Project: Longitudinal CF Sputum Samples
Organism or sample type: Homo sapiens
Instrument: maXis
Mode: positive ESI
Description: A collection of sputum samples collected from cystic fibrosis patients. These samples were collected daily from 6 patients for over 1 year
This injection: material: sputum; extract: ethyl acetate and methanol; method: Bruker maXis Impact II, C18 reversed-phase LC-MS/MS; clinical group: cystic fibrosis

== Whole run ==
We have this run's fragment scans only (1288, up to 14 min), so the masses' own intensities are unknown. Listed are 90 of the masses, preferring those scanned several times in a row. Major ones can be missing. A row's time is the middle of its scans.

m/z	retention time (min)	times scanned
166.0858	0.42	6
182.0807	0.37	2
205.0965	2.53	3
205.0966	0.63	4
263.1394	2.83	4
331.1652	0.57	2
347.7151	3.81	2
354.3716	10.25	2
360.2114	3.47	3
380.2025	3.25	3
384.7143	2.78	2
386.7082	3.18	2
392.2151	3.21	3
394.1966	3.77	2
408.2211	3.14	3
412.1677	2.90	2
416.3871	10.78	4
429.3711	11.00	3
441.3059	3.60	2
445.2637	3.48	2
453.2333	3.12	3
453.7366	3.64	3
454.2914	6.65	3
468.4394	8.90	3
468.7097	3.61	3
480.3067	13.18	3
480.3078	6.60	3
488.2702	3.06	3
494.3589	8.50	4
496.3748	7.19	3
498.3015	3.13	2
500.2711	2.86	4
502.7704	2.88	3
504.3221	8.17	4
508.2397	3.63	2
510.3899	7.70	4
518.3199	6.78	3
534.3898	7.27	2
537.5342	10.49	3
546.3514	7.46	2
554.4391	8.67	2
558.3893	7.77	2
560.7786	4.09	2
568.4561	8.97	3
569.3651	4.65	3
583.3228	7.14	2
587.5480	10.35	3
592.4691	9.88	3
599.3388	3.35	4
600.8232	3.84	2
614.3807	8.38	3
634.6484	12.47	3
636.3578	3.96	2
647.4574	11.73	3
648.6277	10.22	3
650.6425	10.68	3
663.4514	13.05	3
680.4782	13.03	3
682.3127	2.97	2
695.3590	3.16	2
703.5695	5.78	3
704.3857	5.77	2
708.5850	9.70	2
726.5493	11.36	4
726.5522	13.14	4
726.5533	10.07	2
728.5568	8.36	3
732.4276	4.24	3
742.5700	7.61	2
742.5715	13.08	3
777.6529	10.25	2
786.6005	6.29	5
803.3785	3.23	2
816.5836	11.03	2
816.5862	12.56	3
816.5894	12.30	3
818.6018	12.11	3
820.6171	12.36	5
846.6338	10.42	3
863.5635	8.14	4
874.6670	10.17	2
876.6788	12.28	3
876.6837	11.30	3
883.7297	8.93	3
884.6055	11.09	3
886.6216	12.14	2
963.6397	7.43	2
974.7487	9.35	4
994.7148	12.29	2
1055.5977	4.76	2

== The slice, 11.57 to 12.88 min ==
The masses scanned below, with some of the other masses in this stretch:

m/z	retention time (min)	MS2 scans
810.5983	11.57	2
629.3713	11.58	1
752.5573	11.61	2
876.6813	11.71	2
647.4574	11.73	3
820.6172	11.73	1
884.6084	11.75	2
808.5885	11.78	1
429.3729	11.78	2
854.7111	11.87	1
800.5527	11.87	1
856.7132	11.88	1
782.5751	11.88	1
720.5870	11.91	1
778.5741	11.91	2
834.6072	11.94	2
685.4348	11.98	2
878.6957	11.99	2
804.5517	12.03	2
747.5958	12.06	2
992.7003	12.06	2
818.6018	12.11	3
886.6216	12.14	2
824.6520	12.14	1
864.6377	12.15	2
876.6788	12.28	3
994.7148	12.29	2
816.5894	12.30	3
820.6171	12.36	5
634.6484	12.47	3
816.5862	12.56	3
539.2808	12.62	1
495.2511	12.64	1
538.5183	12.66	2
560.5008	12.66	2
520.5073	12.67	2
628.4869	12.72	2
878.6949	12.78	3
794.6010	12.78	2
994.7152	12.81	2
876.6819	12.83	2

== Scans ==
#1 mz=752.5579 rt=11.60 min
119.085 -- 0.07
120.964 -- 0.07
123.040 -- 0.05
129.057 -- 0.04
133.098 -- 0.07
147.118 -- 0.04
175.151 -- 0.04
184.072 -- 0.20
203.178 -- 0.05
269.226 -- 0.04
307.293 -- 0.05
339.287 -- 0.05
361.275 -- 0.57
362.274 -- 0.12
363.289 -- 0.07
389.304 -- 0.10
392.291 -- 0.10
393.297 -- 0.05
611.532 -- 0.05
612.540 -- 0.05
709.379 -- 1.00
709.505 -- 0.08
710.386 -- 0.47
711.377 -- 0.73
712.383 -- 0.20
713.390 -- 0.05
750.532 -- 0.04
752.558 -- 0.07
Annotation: Ion formula probably C43H79NO7P+. Much of the strong signal is not assigned to this ion.

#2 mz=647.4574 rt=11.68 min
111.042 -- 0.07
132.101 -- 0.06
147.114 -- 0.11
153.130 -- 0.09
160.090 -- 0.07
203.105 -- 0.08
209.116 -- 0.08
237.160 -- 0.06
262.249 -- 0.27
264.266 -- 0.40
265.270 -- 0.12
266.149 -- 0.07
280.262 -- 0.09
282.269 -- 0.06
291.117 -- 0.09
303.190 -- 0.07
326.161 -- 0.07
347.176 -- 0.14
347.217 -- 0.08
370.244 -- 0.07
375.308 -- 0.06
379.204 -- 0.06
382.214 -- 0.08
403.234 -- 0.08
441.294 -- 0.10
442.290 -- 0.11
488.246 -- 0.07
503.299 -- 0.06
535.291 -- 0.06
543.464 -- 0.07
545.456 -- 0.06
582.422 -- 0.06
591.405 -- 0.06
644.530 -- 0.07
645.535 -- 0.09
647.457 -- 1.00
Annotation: The ion is C42H64O3P+. This scan alone may not settle the call.

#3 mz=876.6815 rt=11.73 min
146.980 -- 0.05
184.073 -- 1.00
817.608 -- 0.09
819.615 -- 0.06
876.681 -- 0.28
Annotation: Likely the lipid PC O-44:6 (C52H94NO7P, [M+H]+).
Peaks: 817.608: C49H86O7P+ (loss of C3H9N); 876.681: precursor

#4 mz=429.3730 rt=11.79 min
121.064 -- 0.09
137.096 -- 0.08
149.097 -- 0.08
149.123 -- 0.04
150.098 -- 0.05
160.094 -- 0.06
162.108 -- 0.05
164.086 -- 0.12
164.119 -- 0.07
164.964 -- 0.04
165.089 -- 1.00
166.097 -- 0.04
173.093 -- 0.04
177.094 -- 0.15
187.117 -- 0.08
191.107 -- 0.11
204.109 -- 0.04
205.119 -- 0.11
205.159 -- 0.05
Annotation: The ion is C29H49O2+. This scan alone may not settle the call. Much of the strong signal is not assigned to this ion.

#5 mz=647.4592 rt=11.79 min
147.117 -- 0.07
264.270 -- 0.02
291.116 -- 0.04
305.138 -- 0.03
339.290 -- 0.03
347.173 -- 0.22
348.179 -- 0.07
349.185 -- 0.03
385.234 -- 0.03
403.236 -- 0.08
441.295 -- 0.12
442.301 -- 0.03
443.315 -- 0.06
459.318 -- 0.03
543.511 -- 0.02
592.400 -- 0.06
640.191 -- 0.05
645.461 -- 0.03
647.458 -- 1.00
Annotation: The ion is C42H64O3P+. This scan alone may not settle the call.

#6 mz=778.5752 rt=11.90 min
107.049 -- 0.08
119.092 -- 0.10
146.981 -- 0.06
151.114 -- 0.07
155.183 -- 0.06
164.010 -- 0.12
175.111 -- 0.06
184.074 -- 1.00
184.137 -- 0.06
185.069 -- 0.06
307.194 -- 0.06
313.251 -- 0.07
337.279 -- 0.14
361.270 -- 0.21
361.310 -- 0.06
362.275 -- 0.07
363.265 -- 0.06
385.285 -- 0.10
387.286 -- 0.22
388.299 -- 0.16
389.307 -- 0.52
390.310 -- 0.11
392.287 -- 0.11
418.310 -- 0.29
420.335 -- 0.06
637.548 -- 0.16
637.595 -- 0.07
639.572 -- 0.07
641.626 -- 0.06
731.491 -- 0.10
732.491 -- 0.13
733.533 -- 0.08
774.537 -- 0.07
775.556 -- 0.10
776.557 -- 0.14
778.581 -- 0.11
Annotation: The ion is C45H81NO7P+. This scan alone may not settle the call.

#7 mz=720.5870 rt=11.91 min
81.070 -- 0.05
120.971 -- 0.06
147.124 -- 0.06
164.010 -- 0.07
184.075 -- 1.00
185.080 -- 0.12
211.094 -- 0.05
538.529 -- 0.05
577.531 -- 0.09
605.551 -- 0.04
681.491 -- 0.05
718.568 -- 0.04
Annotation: [M+H]+ of PC O-32:0, C40H82NO7P.
Peaks: 81.070: C6H9+; 164.010: C4H7NO4P+; 577.531: C34H74O4P+ (loss of C6H9NO3)

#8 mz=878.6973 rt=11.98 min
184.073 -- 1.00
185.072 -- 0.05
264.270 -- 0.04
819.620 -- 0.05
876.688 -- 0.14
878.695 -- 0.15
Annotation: Ion C52H97NO7P+, likely [M+H]+ of C52H96NO7P; structure open.

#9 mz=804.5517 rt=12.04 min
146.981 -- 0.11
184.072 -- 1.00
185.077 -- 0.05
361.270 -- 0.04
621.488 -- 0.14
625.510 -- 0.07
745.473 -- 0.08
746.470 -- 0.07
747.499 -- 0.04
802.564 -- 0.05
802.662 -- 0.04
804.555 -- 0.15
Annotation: Ion C46H79NO8P+, likely [M+H]+ of C46H78NO8P; structure open. Likely class: Glycerophospholipids.
Peaks: 621.488: C41H65O4+ (loss of C5H14NO4P); 804.555: precursor

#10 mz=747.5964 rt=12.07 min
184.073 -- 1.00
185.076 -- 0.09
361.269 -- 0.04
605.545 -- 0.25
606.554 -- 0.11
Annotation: Ion formula probably C41H84N2O7P+. Another ion of the same compound would help confirm this.

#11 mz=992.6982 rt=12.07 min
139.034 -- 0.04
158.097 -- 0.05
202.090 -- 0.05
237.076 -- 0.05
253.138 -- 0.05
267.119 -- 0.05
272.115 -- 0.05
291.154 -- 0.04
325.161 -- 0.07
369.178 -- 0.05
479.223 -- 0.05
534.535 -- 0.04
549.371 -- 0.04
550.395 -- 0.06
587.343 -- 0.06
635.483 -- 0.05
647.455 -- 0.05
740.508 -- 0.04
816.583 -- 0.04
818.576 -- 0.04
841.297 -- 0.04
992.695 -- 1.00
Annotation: Ion formula probably C54H99NNaO13+. Another ion of the same compound would help confirm this.

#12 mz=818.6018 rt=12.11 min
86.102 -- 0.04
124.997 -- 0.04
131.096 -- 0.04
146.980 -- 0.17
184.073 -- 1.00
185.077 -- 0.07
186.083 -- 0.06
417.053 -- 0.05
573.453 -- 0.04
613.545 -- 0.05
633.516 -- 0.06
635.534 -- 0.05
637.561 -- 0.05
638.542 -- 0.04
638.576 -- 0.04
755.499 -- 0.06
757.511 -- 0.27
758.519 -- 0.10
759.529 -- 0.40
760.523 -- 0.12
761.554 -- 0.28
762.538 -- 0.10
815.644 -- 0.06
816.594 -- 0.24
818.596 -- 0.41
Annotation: Ion C48H85NO7P+, likely [M+H]+ of C48H84NO7P; structure open. Likely class: Glycerophospholipids. This scan alone may not settle the call.
Peaks: 759.529: C45H76O7P+ (loss of C3H9N)

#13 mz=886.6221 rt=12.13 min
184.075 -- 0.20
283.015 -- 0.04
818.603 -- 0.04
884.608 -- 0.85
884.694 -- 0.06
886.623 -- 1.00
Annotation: The ion is C46H89NNaO13+. Another ion of the same compound would help confirm this.

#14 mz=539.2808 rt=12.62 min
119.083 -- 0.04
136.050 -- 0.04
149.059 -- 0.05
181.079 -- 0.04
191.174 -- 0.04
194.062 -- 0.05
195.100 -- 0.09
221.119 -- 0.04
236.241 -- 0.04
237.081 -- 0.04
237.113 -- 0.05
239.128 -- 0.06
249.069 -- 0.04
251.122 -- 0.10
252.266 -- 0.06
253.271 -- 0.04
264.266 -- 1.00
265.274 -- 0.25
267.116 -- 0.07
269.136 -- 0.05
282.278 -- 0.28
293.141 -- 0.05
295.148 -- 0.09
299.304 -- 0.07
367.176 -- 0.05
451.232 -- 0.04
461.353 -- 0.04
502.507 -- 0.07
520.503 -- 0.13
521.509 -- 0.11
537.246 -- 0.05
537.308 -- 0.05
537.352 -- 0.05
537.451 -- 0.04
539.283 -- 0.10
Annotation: Ion formula probably C26H44NaO10+. This spectrum alone may not be enough to confirm it. Much of the strong signal is not assigned to this ion.

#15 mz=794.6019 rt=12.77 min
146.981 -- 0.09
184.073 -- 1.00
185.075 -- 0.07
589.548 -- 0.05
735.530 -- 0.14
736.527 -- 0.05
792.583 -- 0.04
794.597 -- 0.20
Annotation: Ion C46H85NO7P+, likely [M+H]+ of C46H84NO7P; structure open. Likely class: Glycerophospholipids. This scan alone may not settle the call.
Peaks: 735.530: C43H76O7P+ (loss of C3H9N); 736.527: C42H75NO7P+ (loss of C4H10); 794.597: precursor

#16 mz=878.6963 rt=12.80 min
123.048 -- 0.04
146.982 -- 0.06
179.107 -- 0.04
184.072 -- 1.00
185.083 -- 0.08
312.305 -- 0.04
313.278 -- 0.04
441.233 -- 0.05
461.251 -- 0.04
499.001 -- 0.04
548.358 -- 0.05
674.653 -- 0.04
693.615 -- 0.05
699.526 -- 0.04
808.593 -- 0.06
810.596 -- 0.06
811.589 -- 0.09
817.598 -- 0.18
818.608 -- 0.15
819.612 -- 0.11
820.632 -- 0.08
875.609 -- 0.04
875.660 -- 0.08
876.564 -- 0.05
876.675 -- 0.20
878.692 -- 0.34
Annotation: Ion formula probably C52H97NO7P+. Likely class: Glycerophospholipids.
Peaks: 179.107: C11H15O2+; 878.692: precursor

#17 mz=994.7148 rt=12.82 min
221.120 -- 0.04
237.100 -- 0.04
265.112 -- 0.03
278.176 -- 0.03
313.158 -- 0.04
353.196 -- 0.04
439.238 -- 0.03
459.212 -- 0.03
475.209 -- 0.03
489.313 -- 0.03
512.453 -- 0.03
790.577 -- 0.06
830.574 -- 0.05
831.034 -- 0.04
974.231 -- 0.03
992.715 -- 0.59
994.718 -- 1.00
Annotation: The ion is C54H101NNaO13+. Another ion of the same compound would help confirm this.

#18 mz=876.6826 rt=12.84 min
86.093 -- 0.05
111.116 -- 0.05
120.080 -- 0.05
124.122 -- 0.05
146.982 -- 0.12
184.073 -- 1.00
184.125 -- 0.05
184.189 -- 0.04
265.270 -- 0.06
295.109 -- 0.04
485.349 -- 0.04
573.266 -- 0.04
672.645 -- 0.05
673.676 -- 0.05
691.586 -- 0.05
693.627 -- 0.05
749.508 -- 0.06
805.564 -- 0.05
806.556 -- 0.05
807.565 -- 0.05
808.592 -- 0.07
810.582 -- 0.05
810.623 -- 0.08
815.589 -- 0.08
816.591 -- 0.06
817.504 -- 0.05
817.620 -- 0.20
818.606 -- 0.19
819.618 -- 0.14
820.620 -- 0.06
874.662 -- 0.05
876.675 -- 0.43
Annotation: Ion C52H95NO7P+, likely [M+H]+ of C52H94NO7P; structure open.
Peaks: 111.116: C8H15+; 120.080: C8H10N+; 295.109: C15H20O4P+; 693.627: C44H86O3P+ (loss of C8H9NO4); 818.606: C48H85NO7P+ (loss of C4H10); 876.675: precursor

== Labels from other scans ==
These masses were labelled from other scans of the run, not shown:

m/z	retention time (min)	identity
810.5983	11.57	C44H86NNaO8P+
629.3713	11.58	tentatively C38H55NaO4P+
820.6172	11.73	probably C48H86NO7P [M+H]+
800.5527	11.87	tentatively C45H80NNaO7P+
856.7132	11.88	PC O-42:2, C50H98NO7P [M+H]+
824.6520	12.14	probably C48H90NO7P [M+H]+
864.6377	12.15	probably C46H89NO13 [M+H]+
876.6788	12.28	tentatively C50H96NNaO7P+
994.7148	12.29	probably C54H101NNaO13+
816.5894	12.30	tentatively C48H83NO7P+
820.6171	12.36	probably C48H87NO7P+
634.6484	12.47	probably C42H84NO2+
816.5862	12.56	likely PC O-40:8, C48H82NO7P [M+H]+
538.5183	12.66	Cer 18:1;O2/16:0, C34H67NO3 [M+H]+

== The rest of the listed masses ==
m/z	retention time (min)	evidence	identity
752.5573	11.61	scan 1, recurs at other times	tentatively C43H79NO7P+ (the spectrum may be mixed) (perhaps background, or a peak's tail)
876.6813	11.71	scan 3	likely PC O-44:6, C52H94NO7P [M+H]+
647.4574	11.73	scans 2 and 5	probably C42H64O3P+
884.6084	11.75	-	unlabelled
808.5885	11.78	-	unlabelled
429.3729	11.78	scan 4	probably C29H49O2+ (the spectrum may be mixed)
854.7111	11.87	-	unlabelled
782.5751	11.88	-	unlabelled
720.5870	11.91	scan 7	PC O-32:0, C40H82NO7P [M+H]+
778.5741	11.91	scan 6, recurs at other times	probably C45H81NO7P+ (perhaps background, or a peak's tail)
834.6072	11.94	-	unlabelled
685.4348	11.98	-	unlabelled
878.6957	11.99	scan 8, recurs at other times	probably C52H96NO7P [M+H]+ (perhaps background, or a peak's tail)
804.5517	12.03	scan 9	probably C46H78NO8P [M+H]+
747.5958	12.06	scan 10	tentatively C41H84N2O7P+
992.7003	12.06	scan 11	tentatively C54H99NNaO13+
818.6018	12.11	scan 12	probably C48H84NO7P [M+H]+
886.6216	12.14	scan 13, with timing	probably [M+Na]+ of the molecule that gives 864.6377 (C46H89NO13)
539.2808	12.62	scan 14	tentatively C26H44NaO10+ (the spectrum may be mixed)
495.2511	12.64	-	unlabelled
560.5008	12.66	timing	probably [M+Na]+ of the molecule that gives 538.5183 (Cer 18:1;O2/16:0)
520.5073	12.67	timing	probably [M+H-H2O]+ of the molecule that gives 538.5183 (Cer 18:1;O2/16:0)
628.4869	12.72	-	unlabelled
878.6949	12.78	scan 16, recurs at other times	tentatively C52H97NO7P+ (perhaps background, or a peak's tail)
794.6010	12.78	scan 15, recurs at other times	probably C46H84NO7P [M+H]+ (perhaps background, or a peak's tail)
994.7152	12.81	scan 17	probably C54H101NNaO13+
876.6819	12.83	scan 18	probably C52H94NO7P [M+H]+

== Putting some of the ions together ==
- At 12.15 min, 2 masses probably come from one molecule, C46H89NO13: 864.6377 [M+H]+ and 886.6216 [M+Na]+.
- At 12.66 min, 3 masses probably come from one molecule, Cer 18:1;O2/16:0 (C34H67NO3): 538.5183 [M+H]+, 560.5008 [M+Na]+ and 520.5073 [M+H-H2O]+.